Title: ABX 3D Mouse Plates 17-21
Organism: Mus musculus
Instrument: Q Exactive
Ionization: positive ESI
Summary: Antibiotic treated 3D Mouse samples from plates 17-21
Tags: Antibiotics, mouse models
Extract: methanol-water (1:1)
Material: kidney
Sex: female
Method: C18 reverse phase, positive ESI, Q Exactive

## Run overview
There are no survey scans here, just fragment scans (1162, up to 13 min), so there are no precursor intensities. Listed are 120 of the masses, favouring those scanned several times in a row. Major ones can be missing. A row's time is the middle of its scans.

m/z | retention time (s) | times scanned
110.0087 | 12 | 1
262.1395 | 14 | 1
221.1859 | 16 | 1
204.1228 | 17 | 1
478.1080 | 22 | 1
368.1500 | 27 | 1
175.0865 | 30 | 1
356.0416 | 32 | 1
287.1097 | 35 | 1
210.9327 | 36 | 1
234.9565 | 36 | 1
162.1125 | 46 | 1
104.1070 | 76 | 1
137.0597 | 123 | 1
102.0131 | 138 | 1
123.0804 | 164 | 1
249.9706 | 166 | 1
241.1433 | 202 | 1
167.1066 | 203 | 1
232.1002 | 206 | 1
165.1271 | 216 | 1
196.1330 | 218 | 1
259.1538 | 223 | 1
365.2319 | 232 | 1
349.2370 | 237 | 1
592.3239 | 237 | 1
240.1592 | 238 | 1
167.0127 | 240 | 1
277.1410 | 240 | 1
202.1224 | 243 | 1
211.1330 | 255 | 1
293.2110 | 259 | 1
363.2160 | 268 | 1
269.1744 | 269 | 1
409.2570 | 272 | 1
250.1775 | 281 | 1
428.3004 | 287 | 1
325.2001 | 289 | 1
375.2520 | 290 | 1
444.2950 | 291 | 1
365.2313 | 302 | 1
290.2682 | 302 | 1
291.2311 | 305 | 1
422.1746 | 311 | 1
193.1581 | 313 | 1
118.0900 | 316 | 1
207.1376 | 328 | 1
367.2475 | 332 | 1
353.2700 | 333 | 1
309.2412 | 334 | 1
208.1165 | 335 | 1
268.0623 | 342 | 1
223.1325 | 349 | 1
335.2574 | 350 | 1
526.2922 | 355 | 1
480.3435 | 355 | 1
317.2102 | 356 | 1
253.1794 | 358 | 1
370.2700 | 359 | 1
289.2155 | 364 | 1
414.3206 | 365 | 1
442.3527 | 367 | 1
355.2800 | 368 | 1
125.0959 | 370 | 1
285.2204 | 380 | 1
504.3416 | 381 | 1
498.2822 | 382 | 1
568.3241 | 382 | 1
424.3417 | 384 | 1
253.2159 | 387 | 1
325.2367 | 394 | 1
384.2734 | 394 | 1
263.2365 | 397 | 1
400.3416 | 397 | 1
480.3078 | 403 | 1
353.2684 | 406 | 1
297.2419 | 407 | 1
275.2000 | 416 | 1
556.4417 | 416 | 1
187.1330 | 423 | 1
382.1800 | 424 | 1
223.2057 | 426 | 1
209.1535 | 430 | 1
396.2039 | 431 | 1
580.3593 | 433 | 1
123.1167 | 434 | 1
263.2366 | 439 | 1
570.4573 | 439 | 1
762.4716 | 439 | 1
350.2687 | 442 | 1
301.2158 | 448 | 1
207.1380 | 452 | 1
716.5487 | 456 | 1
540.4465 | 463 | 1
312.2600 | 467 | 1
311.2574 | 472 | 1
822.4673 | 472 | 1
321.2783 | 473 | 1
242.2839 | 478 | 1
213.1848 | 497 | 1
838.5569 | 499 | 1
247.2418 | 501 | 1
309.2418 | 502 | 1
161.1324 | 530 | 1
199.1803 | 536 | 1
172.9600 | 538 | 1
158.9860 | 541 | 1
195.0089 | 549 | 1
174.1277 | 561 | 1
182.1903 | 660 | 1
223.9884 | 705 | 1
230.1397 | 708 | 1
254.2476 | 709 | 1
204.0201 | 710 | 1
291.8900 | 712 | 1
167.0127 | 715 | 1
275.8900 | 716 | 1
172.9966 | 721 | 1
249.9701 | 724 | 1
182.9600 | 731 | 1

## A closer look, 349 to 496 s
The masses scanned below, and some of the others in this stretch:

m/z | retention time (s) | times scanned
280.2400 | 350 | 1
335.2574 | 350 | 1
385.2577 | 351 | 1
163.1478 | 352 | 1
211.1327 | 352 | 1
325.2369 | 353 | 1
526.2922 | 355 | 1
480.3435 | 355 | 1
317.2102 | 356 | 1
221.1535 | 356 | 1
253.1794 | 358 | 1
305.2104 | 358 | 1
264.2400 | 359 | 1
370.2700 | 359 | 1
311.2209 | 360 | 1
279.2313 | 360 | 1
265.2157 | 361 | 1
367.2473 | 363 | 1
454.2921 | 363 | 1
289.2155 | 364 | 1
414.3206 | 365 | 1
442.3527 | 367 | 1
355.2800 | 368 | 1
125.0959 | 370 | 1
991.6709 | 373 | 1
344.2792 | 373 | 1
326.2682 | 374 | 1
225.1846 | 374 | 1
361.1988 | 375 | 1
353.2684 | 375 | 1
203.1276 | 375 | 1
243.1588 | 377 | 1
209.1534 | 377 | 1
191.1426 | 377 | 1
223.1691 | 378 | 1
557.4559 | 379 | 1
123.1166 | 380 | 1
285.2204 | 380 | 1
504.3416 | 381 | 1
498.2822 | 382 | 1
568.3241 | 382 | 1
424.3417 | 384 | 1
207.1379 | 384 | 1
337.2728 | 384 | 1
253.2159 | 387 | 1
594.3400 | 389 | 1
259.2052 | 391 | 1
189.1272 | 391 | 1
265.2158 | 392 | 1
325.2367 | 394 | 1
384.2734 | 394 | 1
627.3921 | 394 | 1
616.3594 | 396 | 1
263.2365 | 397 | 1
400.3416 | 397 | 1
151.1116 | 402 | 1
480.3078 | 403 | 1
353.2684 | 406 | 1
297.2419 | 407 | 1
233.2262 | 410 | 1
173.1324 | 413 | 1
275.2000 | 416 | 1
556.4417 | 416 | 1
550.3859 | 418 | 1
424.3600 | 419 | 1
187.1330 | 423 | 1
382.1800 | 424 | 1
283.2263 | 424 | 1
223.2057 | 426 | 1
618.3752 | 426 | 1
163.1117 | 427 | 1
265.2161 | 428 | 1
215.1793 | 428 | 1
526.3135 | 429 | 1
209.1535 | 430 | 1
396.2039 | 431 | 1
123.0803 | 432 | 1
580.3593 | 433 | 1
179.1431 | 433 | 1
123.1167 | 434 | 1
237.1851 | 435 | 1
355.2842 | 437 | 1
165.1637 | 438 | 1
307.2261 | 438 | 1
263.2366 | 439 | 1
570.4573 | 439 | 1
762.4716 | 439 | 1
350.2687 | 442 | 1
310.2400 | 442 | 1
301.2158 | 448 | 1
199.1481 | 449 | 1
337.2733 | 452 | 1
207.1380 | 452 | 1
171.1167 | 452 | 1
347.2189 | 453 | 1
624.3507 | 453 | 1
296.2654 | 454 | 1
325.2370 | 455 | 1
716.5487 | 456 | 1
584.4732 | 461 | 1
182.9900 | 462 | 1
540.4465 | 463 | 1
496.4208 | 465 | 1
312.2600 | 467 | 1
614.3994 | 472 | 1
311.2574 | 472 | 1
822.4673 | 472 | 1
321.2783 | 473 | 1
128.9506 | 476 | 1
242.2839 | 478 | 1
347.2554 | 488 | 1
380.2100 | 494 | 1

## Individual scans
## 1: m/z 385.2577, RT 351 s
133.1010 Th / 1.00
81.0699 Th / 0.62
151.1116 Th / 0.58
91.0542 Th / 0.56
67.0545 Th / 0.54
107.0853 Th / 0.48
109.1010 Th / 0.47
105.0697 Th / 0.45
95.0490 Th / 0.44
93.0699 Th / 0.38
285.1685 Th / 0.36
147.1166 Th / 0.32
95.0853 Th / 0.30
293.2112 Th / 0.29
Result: Ion formula C21H37O6+; adduct and structure open. (p = 0.99).
Assigned peaks: 67.0545 C5H7+; 81.0699 C6H9+; 91.0542 C7H7+; 93.0699 C7H9+; 95.0490 C6H7O+; 95.0853 C7H11+; 105.0697 C8H9+; 107.0853 C8H11+; 109.1010 C8H13+; 133.1010 C10H13+; 147.1166 C11H15+; 151.1116 C10H15O+; 285.1685 C15H25O5+; 293.2112 C18H29O3+

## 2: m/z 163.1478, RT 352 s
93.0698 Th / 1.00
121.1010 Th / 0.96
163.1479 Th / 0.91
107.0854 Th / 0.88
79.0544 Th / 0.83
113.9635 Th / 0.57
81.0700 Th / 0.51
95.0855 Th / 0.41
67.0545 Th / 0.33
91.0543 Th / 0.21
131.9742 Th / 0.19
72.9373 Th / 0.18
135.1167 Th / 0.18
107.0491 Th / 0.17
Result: Ion formula C12H19+; adduct and structure open. (p = 1.00).
Assigned peaks: 67.0545 C5H7+; 79.0544 C6H7+; 81.0700 C6H9+; 91.0543 C7H7+; 93.0698 C7H9+; 95.0855 C7H11+; 107.0854 C8H11+; 121.1010 C9H13+; 135.1167 C10H15+; 163.1479 C12H19+ (precursor)

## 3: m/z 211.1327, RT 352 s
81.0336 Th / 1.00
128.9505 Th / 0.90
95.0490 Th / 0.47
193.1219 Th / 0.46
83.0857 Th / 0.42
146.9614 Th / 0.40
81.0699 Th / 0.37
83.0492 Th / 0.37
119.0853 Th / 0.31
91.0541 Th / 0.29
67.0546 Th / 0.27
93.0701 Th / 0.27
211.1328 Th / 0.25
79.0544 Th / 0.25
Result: C12H19O3+; most likely C12H18O3 as [M+H]+. No structure assigned. (p = 0.93).
Candidates for C12H18O3 [M+H]+, with the chance of each: 2-furan-octanoic acid, O=C(O)CCCCCCCc1ccco1: 44%; none of these: 56%
Assigned peaks: 67.0546 C5H7+; 79.0544 C6H7+; 81.0336 C5H5O+; 81.0699 C6H9+; 83.0492 C5H7O+; 83.0857 C6H11+; 91.0541 C7H7+; 93.0701 C7H9+; 95.0490 C6H7O+; 119.0853 C9H11+; 193.1219 C12H17O2+; 211.1328 C12H19O3+ (precursor)

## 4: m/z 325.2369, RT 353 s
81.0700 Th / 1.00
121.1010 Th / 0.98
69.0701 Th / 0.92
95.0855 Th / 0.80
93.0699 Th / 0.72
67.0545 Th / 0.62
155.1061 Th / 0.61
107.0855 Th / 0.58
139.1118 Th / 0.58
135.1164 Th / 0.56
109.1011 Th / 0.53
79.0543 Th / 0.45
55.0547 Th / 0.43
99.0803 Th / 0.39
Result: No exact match. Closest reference: MG 16:1 ([M+H-H2O]+ 311.2581), shifted by +13.9793 (+O -H2). Ion formula C19H33O4+. The formula is firmer than the structure.
Assigned peaks: 55.0547 C4H7+; 67.0545 C5H7+; 69.0701 C5H9+; 79.0543 C6H7+; 81.0700 C6H9+; 93.0699 C7H9+; 95.0855 C7H11+; 99.0803 C6H11O+; 107.0855 C8H11+; 109.1011 C8H13+; 121.1010 C9H13+; 135.1164 C10H15+; 139.1118 C9H15O+; 155.1061 C9H15O2+

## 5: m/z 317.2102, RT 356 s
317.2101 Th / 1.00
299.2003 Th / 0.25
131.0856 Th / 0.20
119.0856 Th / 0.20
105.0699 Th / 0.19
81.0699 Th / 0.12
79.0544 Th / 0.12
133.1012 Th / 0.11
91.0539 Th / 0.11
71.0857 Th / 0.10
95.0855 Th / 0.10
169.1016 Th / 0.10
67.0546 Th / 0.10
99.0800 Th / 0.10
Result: Ion formula C20H29O3+; adduct and structure open. (p = 1.00).
Assigned peaks: 67.0546 C5H7+; 71.0857 C5H11+; 79.0544 C6H7+; 81.0699 C6H9+; 91.0539 C7H7+; 95.0855 C7H11+; 99.0800 C6H11O+; 105.0699 C8H9+; 119.0856 C9H11+; 131.0856 C10H11+; 133.1012 C10H13+; 169.1016 C13H13+; 299.2003 C20H27O2+; 317.2101 C20H29O3+ (precursor)

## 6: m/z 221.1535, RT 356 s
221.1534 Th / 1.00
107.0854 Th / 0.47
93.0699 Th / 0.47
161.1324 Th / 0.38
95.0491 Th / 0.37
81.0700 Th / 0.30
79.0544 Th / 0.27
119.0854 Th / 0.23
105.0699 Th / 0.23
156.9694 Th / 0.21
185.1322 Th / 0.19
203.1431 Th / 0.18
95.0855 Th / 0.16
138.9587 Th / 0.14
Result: Ion formula C14H21O2+; adduct and structure open. (p = 1.00).
Assigned peaks: 79.0544 C6H7+; 81.0700 C6H9+; 93.0699 C7H9+; 95.0491 C6H7O+; 95.0855 C7H11+; 105.0699 C8H9+; 107.0854 C8H11+; 119.0854 C9H11+; 161.1324 C12H17+; 185.1322 C14H17+; 203.1431 C14H19O+; 221.1534 C14H21O2+ (precursor)

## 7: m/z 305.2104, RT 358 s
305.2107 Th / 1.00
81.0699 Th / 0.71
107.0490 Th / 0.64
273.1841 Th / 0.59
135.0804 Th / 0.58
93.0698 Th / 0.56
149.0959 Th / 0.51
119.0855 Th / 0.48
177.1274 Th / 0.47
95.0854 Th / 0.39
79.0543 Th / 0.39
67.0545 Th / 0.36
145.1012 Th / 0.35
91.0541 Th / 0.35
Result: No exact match. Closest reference: FA 20:4;O ([M+H-H2O]+ 303.2319), shifted by +1.9793 (+O -CH2). That gives C19H29O3+. The formula is firmer than the structure.
Assigned peaks: 67.0545 C5H7+; 79.0543 C6H7+; 81.0699 C6H9+; 91.0541 C7H7+; 93.0698 C7H9+; 95.0854 C7H11+; 107.0490 C7H7O+; 119.0855 C9H11+; 135.0804 C9H11O+; 145.1012 C11H13+; 149.0959 C10H13O+; 177.1274 C12H17O+; 305.2107 C19H29O3+ (precursor)

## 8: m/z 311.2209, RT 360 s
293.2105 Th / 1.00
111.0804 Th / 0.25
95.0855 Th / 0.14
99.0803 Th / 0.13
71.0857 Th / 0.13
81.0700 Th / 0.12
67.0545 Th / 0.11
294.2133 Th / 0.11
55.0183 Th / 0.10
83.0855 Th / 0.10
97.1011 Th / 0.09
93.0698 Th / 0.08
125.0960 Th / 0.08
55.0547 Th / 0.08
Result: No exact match. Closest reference: FA 18:1;O2 ([M+H-H2O]+ 297.2424), shifted by +13.9793 (+O -H2). That gives C18H31O4+. The scaffold is a hypothesis.
Assigned peaks: 55.0547 C4H7+; 67.0545 C5H7+; 71.0857 C5H11+; 81.0700 C6H9+; 83.0855 C6H11+; 93.0698 C7H9+; 95.0855 C7H11+; 97.1011 C7H13+; 99.0803 C6H11O+; 111.0804 C7H11O+; 293.2105 C18H29O3+

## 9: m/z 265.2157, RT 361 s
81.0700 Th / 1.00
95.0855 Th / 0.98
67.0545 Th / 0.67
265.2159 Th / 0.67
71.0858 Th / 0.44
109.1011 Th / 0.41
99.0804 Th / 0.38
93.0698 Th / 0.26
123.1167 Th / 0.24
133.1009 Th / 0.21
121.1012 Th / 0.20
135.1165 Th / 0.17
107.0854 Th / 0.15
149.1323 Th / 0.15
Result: Ion formula C17H29O2+; adduct and structure open. (p = 1.00).
Assigned peaks: 67.0545 C5H7+; 71.0858 C5H11+; 81.0700 C6H9+; 93.0698 C7H9+; 95.0855 C7H11+; 99.0804 C6H11O+; 107.0854 C8H11+; 109.1011 C8H13+; 121.1012 C9H13+; 123.1167 C9H15+; 133.1009 C10H13+; 135.1165 C10H15+; 149.1323 C11H17+; 265.2159 C17H29O2+ (precursor)

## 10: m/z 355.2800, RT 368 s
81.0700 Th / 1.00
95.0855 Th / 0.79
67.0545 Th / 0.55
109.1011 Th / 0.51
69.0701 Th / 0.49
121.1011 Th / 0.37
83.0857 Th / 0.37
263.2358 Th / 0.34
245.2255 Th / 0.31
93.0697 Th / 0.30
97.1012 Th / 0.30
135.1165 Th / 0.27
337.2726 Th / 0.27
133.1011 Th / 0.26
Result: Formula only (level 4): C19H40O4, [M+Na]+.
Assigned peaks: 67.0545 C5H7+; 69.0701 C5H9+; 81.0700 C6H9+; 83.0857 C6H11+; 93.0697 C7H9+; 95.0855 C7H11+; 97.1012 C7H13+; 109.1011 C8H13+; 121.1011 C9H13+; 133.1011 C10H13+; 135.1165 C10H15+; 245.2255 C18H29+; 263.2358 C18H31O+

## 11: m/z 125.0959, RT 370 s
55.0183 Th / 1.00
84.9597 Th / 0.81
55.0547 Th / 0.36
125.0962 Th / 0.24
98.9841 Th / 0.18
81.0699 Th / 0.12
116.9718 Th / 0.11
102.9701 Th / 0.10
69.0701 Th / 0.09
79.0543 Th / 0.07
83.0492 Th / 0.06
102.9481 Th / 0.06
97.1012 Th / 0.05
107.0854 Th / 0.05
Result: Ion formula C8H13O+; adduct and structure open. Possibly formed in the source. (p = 0.99).
Assigned peaks: 55.0183 C3H3O+; 55.0547 C4H7+; 69.0701 C5H9+; 79.0543 C6H7+; 81.0699 C6H9+; 83.0492 C5H7O+; 97.1012 C7H13+; 107.0854 C8H11+; 125.0962 C8H13O+ (precursor)

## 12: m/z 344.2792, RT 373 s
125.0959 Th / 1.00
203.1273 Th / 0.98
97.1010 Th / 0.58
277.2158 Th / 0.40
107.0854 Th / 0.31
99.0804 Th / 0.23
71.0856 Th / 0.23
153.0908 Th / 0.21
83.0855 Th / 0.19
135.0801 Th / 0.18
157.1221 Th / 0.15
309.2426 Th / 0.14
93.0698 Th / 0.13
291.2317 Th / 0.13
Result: Ion formula C19H38NO4+; adduct and structure open. (p = 0.97).
Assigned peaks: 71.0856 C5H11+; 83.0855 C6H11+; 93.0698 C7H9+; 97.1010 C7H13+; 99.0804 C6H11O+; 107.0854 C8H11+; 125.0959 C8H13O+; 135.0801 C9H11O+; 153.0908 C9H13O2+; 157.1221 C9H17O2+; 203.1273 C10H19O4+; 277.2158 C18H29O2+; 291.2317 C19H31O2+; 309.2426 C19H33O3+

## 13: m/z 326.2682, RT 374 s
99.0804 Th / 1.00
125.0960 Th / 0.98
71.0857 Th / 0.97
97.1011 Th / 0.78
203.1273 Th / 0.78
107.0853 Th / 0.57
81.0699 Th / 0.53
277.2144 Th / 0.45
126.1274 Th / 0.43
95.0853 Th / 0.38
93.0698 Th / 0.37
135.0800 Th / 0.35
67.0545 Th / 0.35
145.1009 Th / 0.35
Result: Ion formula C19H36NO3+; adduct and structure open. (p = 0.99). Likely class: Fatty Acyls.
Assigned peaks: 67.0545 C5H7+; 71.0857 C5H11+; 81.0699 C6H9+; 93.0698 C7H9+; 95.0853 C7H11+; 97.1011 C7H13+; 99.0804 C6H11O+; 107.0853 C8H11+; 125.0960 C8H13O+; 135.0800 C9H11O+; 145.1009 C11H13+

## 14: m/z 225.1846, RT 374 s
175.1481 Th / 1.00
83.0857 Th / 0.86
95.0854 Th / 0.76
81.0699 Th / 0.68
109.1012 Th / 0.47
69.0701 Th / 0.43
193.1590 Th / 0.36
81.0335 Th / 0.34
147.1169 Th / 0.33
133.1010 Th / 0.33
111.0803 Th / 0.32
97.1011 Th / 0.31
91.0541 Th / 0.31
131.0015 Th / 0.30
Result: Ion formula C14H25O2+; adduct and structure open. (p = 0.98). Likely class: Fatty Acyls.
Assigned peaks: 69.0701 C5H9+; 81.0335 C5H5O+; 81.0699 C6H9+; 83.0857 C6H11+; 91.0541 C7H7+; 95.0854 C7H11+; 97.1011 C7H13+; 109.1012 C8H13+; 111.0803 C7H11O+; 147.1169 C11H15+; 175.1481 C13H19+; 193.1590 C13H21O+

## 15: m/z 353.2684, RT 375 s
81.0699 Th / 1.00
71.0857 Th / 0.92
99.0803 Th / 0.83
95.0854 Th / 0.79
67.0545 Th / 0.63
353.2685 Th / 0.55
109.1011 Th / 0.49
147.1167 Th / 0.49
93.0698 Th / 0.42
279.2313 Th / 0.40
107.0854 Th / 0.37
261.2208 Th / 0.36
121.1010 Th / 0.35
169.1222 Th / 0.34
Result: Ion formula C21H37O4+; adduct and structure open. (p = 1.00).
Assigned peaks: 67.0545 C5H7+; 71.0857 C5H11+; 81.0699 C6H9+; 93.0698 C7H9+; 95.0854 C7H11+; 99.0803 C6H11O+; 107.0854 C8H11+; 109.1011 C8H13+; 121.1010 C9H13+; 147.1167 C11H15+; 169.1222 C10H17O2+; 261.2208 C18H29O+; 279.2313 C18H31O2+; 353.2685 C21H37O4+ (precursor)

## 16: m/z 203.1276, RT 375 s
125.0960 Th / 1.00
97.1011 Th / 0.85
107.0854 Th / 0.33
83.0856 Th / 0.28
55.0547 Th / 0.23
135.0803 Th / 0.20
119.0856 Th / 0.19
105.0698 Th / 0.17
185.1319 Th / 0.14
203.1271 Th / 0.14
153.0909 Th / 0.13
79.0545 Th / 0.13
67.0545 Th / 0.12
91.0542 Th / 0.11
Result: Ion formula C10H19O4+; adduct and structure open. Possibly formed in the source. (p = 1.00).
Assigned peaks: 55.0547 C4H7+; 67.0545 C5H7+; 79.0545 C6H7+; 83.0856 C6H11+; 91.0542 C7H7+; 97.1011 C7H13+; 105.0698 C8H9+; 107.0854 C8H11+; 119.0856 C9H11+; 125.0960 C8H13O+; 135.0803 C9H11O+; 153.0909 C9H13O2+; 203.1271 C10H19O4+ (precursor)

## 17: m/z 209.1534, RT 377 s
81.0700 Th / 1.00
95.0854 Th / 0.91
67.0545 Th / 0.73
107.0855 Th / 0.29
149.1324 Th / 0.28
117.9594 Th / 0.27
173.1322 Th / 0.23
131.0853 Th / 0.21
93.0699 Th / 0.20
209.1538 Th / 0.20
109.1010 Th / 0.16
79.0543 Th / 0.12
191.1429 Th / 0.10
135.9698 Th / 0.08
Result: Ion formula C13H21O2+; adduct and structure open. (p = 1.00).
Assigned peaks: 67.0545 C5H7+; 79.0543 C6H7+; 81.0700 C6H9+; 93.0699 C7H9+; 95.0854 C7H11+; 107.0855 C8H11+; 109.1010 C8H13+; 131.0853 C10H11+; 149.1324 C11H17+; 173.1322 C13H17+; 191.1429 C13H19O+; 209.1538 C13H21O2+ (precursor)

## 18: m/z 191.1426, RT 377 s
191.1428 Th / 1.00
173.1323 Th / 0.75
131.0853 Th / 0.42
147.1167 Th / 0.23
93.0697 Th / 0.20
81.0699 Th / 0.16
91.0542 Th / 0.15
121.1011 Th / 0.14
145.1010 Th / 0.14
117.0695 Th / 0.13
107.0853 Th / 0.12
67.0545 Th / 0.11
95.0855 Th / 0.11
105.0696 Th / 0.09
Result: Ion formula C13H19O+; adduct and structure open. Possibly formed in the source. (p = 1.00).
Assigned peaks: 67.0545 C5H7+; 81.0699 C6H9+; 91.0542 C7H7+; 93.0697 C7H9+; 95.0855 C7H11+; 105.0696 C8H9+; 107.0853 C8H11+; 117.0695 C9H9+; 121.1011 C9H13+; 131.0853 C10H11+; 145.1010 C11H13+; 147.1167 C11H15+; 173.1323 C13H17+; 191.1428 C13H19O+ (precursor)

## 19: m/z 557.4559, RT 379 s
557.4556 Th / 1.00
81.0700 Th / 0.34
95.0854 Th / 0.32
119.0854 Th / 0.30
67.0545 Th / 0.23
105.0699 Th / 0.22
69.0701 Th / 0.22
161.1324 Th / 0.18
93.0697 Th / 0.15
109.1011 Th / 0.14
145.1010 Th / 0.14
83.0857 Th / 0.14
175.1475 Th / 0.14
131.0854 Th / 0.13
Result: Ion formula C36H61O4+; adduct and structure open. (p = 1.00). Likely class: Fatty Acyls.
Assigned peaks: 67.0545 C5H7+; 69.0701 C5H9+; 81.0700 C6H9+; 83.0857 C6H11+; 93.0697 C7H9+; 95.0854 C7H11+; 105.0699 C8H9+; 109.1011 C8H13+; 119.0854 C9H11+; 131.0854 C10H11+; 145.1010 C11H13+; 161.1324 C12H17+; 175.1475 C13H19+; 557.4556 C36H61O4+ (precursor)

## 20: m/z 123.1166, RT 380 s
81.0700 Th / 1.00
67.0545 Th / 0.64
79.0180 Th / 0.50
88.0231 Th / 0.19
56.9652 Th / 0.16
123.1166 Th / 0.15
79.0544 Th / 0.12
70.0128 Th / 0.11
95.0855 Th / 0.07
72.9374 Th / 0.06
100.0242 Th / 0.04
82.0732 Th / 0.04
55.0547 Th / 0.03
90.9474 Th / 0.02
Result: Ion formula C9H15+; adduct and structure open. (p = 1.00).
Assigned peaks: 67.0545 C5H7+; 79.0544 C6H7+; 81.0700 C6H9+; 95.0855 C7H11+; 123.1166 C9H15+ (precursor)

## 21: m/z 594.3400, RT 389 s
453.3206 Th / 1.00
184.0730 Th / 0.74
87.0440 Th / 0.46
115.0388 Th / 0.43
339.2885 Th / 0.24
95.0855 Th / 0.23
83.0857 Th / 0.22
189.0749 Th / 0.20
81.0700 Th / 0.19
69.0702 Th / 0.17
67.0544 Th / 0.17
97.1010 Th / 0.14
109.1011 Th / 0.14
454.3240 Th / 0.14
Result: Ion formula C28H53NO10P+; adduct and structure open. (p = 0.96).
Assigned peaks: 67.0544 C5H7+; 69.0702 C5H9+; 81.0700 C6H9+; 83.0857 C6H11+; 87.0440 C4H7O2+; 95.0855 C7H11+; 97.1010 C7H13+; 109.1011 C8H13+; 115.0388 C5H7O3+; 184.0730 C5H15NO4P+; 189.0749 C8H13O5+; 339.2885 C21H39O3+; 453.3206 C26H45O6+

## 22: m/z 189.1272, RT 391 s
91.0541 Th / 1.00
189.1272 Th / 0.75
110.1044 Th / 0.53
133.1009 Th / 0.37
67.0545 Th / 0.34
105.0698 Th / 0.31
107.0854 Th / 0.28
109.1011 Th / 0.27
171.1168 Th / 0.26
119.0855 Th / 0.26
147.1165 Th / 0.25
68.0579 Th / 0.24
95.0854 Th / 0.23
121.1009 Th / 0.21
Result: Ion formula C13H17O+; adduct and structure open. (p = 1.00).
Assigned peaks: 67.0545 C5H7+; 91.0541 C7H7+; 95.0854 C7H11+; 105.0698 C8H9+; 107.0854 C8H11+; 109.1011 C8H13+; 119.0855 C9H11+; 121.1009 C9H13+; 133.1009 C10H13+; 147.1165 C11H15+; 171.1168 C13H15+; 189.1272 C13H17O+ (precursor)

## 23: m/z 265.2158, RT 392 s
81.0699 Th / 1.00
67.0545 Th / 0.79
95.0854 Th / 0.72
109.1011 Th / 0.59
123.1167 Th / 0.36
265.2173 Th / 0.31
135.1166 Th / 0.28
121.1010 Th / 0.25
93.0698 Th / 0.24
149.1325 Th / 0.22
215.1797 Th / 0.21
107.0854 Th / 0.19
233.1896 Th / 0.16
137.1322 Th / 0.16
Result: Ion formula C17H29O2+; adduct and structure open. (p = 1.00).
Assigned peaks: 67.0545 C5H7+; 81.0699 C6H9+; 93.0698 C7H9+; 95.0854 C7H11+; 107.0854 C8H11+; 109.1011 C8H13+; 121.1010 C9H13+; 123.1167 C9H15+; 135.1166 C10H15+; 137.1322 C10H17+; 149.1325 C11H17+; 215.1797 C16H23+; 233.1896 C16H25O+; 265.2173 C17H29O2+ (precursor)

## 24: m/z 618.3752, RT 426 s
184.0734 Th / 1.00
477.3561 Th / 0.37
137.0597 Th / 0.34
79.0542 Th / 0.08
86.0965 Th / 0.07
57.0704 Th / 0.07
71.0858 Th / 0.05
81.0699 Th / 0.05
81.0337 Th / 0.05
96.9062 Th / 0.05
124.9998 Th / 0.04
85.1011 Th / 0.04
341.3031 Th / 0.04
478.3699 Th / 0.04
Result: Best ion formula, uncertain: C31H57NO9P+. (p = 0.85). Likely class: Glycerophospholipids.
Assigned peaks: 57.0704 C4H9+; 71.0858 C5H11+; 79.0542 C6H7+; 81.0337 C5H5O+; 81.0699 C6H9+; 85.1011 C6H13+; 86.0965 C5H12N+; 124.9998 C2H6O4P+; 137.0597 C8H9O2+; 184.0734 C5H15NO4P+; 477.3561 C29H49O5+

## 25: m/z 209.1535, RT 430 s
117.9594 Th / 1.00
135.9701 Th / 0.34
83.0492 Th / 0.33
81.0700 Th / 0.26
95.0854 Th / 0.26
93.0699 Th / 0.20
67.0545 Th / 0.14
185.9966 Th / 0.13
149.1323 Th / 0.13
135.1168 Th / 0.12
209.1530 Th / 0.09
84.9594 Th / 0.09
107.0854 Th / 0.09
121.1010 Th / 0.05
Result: Best ion formula, uncertain: C13H21O2+. Much of the strong signal is not assigned to this ion.

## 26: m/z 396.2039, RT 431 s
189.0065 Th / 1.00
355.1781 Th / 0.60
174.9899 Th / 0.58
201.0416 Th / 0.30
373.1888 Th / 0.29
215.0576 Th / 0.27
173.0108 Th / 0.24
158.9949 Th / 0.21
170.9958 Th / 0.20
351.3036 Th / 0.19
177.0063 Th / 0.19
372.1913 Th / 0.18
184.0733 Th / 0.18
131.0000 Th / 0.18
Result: No formula scored well. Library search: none.

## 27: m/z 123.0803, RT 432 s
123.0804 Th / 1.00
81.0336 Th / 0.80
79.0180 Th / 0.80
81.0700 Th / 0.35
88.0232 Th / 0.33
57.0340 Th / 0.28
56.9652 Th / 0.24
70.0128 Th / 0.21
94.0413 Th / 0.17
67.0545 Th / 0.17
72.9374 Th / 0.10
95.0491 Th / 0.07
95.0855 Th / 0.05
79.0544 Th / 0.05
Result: C8H11O+; most likely C8H10O as [M+H]+. No structure assigned. (p = 0.90).
Assigned peaks: 57.0340 C3H5O+; 67.0545 C5H7+; 79.0180 C5H3O+; 79.0544 C6H7+; 81.0336 C5H5O+; 81.0700 C6H9+; 94.0413 C6H6O+•; 95.0491 C6H7O+; 95.0855 C7H11+; 123.0804 C8H11O+ (precursor)

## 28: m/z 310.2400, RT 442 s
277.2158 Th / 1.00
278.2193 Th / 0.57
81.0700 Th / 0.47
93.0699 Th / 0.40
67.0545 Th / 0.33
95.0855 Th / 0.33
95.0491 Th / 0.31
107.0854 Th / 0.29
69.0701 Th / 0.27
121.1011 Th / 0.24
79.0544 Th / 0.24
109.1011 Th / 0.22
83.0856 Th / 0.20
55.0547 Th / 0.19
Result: Small ions: 109.1011 C8H13+, 107.0854 C8H11+, 95.0855 C7H11+, 95.0491 C6H7O+, 93.0699 C7H9+, 83.0856 C6H11+, 81.0700 C6H9+, 79.0544 C6H7+, 69.0701 C5H9+, 67.0545 C5H7+, 55.0547 C4H7+. No formula scored well. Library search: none.

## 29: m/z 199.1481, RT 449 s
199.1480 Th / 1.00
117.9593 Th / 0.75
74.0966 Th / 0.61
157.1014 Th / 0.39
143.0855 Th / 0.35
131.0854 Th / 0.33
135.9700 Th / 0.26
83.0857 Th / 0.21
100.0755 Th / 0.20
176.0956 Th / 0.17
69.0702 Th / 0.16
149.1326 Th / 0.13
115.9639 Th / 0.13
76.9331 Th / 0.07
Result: Ion formula C15H19+; adduct and structure open. Possibly formed in the source.

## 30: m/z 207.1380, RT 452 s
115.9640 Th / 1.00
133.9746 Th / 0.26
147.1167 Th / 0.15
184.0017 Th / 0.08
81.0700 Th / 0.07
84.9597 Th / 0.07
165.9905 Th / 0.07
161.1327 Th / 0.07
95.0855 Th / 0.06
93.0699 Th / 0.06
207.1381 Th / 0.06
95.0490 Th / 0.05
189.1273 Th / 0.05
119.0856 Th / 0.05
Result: Best ion formula, uncertain: C13H19O2+. Much of the strong signal is not assigned to this ion.

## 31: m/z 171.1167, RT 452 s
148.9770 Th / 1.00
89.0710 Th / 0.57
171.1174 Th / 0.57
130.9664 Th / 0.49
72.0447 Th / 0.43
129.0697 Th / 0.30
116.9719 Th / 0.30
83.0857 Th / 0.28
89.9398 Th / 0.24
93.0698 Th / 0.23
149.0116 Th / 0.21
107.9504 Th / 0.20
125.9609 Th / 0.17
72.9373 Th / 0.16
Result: Ion formula C13H15+; adduct and structure open. This ion alone may not settle the call. Much of the strong signal is not assigned to this ion.

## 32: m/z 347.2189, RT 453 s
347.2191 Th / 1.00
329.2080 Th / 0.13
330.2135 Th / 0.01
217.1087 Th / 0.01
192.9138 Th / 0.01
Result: Best ion formula, uncertain: C19H32NaO4+. A better scan would help confirm this. (p = 0.85).
Assigned peaks: 329.2080 C19H30NaO3+; 347.2191 C19H32NaO4+ (precursor)

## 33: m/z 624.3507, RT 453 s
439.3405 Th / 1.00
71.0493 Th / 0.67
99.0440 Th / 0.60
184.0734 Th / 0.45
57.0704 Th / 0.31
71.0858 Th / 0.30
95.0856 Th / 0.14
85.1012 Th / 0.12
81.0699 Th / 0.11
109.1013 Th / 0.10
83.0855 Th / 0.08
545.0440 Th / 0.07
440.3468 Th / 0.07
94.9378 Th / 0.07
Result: Tentatively the lipid PS 23:1;O (C29H54NO11P, [M+H]+). (p = 0.72).
Assigned peaks: 57.0704 C4H9+; 71.0493 C4H7O+; 71.0858 C5H11+; 81.0699 C6H9+; 83.0855 C6H11+; 85.1012 C6H13+; 95.0856 C7H11+; 99.0440 C5H7O2+; 109.1013 C8H13+; 184.0734 C5H15NO4P+; 439.3405 C26H47O5+

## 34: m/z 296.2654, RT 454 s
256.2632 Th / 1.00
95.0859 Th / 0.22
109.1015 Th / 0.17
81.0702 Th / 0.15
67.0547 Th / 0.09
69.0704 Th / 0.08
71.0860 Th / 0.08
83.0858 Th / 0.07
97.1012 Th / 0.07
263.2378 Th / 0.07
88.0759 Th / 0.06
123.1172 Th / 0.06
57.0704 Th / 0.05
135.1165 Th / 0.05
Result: Small ions: 95.0859 C7H11+, 88.0759 C4H10NO+, 83.0858 C6H11+, 81.0702 C6H9+, 71.0860 C5H11+, 69.0704 C5H9+, 67.0547 C5H7+, 57.0704 C4H9+. No formula scored well. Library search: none.

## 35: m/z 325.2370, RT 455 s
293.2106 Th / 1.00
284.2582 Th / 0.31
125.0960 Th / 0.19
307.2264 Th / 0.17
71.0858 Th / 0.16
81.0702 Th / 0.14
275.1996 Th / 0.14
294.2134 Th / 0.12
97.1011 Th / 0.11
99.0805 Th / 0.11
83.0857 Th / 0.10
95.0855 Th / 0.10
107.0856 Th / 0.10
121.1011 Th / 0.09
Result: Tentatively the lipid FA 18:3;O2 methyl ester (C19H32O4, [M+H]+). (p = 0.64).
Assigned peaks: 71.0858 C5H11+; 81.0702 C6H9+; 83.0857 C6H11+; 95.0855 C7H11+; 97.1011 C7H13+; 99.0805 C6H11O+; 107.0856 C8H11+; 121.1011 C9H13+; 125.0960 C8H13O+; 275.1996 C18H27O2+; 293.2106 C18H29O3+; 307.2264 C19H31O3+

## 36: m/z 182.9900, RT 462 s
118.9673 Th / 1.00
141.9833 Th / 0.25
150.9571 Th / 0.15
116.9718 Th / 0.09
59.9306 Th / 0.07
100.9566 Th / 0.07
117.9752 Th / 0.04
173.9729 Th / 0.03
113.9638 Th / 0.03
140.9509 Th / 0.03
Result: Reads as inorganic or metal-containing ion. (p = 0.80)

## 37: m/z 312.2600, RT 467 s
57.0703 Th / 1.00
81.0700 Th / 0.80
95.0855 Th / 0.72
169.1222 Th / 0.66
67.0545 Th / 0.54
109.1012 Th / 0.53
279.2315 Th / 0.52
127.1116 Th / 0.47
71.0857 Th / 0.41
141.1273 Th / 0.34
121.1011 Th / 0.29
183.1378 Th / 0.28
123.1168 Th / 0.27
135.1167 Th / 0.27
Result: Small ions: 109.1012 C8H13+, 95.0855 C7H11+, 81.0700 C6H9+, 71.0857 C5H11+, 67.0545 C5H7+, 57.0703 C4H9+. No formula scored well. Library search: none.

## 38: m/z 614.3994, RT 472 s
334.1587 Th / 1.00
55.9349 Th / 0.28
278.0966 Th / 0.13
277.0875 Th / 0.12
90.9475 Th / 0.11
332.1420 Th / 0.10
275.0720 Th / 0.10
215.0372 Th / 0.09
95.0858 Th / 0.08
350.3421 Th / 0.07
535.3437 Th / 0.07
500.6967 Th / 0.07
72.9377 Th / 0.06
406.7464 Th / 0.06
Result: Small ions: 95.0858 C7H11+. Candidate ion formulas, none certain: C43H52NO2+ 0.23. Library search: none.

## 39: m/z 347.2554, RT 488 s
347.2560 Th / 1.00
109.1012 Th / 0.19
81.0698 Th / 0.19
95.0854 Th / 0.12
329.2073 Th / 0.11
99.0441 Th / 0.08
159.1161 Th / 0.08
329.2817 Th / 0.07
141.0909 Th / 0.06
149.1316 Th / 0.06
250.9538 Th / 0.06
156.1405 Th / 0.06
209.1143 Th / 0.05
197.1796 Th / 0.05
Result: Best ion formula, uncertain: C20H36NaO3+. This ion alone may not settle the call. (p = 0.82).
Assigned peaks: 81.0698 C6H9+; 95.0854 C7H11+; 99.0441 C5H7O2+; 109.1012 C8H13+; 141.0909 C8H13O2+; 149.1316 C11H17+; 159.1161 C12H15+; 209.1143 C10H18NaO3+; 347.2560 C20H36NaO3+ (precursor)

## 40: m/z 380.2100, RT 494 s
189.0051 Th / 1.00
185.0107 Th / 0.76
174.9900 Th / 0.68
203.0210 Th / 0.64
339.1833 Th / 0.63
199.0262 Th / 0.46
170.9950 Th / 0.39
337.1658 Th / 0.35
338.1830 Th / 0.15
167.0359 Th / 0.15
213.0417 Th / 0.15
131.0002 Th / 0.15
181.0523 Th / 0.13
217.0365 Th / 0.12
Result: Reads as metal adduct ion. (p = 0.57)

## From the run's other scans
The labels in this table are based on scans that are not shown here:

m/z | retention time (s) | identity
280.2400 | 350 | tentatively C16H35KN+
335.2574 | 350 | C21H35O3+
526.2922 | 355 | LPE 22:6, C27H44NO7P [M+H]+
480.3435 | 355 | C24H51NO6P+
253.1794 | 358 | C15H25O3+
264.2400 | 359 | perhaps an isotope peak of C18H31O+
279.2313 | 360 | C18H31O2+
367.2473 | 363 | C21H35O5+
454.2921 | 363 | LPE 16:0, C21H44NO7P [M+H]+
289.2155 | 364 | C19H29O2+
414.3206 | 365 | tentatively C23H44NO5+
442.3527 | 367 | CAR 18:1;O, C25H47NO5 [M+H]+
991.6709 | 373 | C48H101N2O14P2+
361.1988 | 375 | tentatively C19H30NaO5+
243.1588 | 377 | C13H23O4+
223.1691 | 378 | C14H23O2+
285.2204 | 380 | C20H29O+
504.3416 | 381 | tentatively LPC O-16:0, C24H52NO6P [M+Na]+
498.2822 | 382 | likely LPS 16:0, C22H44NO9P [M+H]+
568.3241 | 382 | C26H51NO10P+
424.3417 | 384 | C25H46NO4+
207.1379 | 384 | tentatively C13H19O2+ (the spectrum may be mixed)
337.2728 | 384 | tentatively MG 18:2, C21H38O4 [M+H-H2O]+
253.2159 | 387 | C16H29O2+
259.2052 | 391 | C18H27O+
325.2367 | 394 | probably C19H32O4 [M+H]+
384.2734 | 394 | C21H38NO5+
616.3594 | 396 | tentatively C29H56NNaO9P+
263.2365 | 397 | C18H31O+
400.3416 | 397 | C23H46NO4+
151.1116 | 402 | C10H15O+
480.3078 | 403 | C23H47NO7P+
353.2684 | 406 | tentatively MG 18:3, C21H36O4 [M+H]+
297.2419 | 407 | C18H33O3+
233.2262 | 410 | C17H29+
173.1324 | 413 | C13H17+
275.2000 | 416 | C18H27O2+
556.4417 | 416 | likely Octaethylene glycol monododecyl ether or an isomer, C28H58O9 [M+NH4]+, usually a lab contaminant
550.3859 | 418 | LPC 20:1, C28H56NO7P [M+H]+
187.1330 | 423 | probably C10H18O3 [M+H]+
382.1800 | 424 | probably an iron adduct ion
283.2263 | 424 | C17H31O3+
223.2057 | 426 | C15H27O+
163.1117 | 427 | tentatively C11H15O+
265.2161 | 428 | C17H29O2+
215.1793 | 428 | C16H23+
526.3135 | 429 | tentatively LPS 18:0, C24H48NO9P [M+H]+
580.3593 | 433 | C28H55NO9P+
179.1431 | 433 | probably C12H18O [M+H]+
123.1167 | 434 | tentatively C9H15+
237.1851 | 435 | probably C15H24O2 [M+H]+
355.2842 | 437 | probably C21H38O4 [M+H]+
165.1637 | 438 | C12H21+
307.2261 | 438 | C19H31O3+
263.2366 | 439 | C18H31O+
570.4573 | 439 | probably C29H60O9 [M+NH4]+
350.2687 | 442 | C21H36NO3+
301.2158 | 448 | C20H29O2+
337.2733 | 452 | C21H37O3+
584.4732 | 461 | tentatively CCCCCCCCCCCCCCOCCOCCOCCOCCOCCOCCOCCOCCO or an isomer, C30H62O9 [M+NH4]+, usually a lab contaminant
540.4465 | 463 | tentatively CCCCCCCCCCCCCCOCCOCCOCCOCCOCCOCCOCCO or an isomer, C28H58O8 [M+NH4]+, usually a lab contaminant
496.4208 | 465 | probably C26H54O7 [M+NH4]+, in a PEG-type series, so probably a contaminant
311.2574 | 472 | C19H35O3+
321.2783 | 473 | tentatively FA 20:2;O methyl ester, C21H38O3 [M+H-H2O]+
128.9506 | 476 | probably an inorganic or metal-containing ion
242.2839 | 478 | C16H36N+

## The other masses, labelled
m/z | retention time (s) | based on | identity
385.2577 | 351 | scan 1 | C21H37O6+
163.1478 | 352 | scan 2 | C12H19+
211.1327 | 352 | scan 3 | probably C12H18O3 [M+H]+
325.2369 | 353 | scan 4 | C19H33O4+
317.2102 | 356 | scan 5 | C20H29O3+
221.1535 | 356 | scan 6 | C14H21O2+
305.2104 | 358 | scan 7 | C19H29O3+
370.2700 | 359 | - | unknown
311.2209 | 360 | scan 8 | C18H31O4+
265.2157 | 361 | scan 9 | C17H29O2+
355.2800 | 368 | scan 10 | probably C19H40O4 [M+Na]+
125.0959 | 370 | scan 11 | C8H13O+
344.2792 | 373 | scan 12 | C19H38NO4+
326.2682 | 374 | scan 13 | C19H36NO3+
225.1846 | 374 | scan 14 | C14H25O2+
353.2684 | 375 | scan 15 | C21H37O4+
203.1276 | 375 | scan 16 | C10H19O4+
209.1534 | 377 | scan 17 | C13H21O2+
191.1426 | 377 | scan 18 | C13H19O+
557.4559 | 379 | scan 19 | C36H61O4+
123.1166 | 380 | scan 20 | C9H15+
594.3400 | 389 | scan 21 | C28H53NO10P+
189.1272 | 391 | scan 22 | C13H17O+
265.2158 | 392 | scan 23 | C17H29O2+
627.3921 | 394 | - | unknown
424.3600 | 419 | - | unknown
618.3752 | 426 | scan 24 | tentatively C31H57NO9P+
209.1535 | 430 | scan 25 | tentatively C13H21O2+ (the spectrum may be mixed)
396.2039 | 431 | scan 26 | unknown
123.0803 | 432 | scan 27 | probably C8H10O [M+H]+
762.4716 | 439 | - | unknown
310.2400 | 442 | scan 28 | unknown
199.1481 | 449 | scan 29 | probably C15H19+
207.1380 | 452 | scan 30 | tentatively C13H19O2+ (the spectrum may be mixed)
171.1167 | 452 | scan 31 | probably C13H15+ (the spectrum may be mixed)
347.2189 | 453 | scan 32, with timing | probably [M+Na]+ of the molecule that gives 325.2370 (tentatively FA 18:3;O2 methyl ester)
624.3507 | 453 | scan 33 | tentatively PS 23:1;O, C29H54NO11P [M+H]+
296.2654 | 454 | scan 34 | unknown
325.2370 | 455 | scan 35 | tentatively FA 18:3;O2 methyl ester, C19H32O4 [M+H]+
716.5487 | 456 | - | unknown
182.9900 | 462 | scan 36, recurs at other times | probably an inorganic or metal-containing ion (perhaps background, or a peak's tail)
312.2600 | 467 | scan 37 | unknown
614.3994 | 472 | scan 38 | unknown
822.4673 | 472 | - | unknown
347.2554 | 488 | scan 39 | tentatively C20H36NaO3+
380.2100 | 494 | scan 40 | probably a metal adduct ion

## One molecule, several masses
- At 455 s, 2 masses probably come from one molecule, tentatively FA 18:3;O2 methyl ester (C19H32O4): 325.2370 [M+H]+ and 347.2189 [M+Na]+.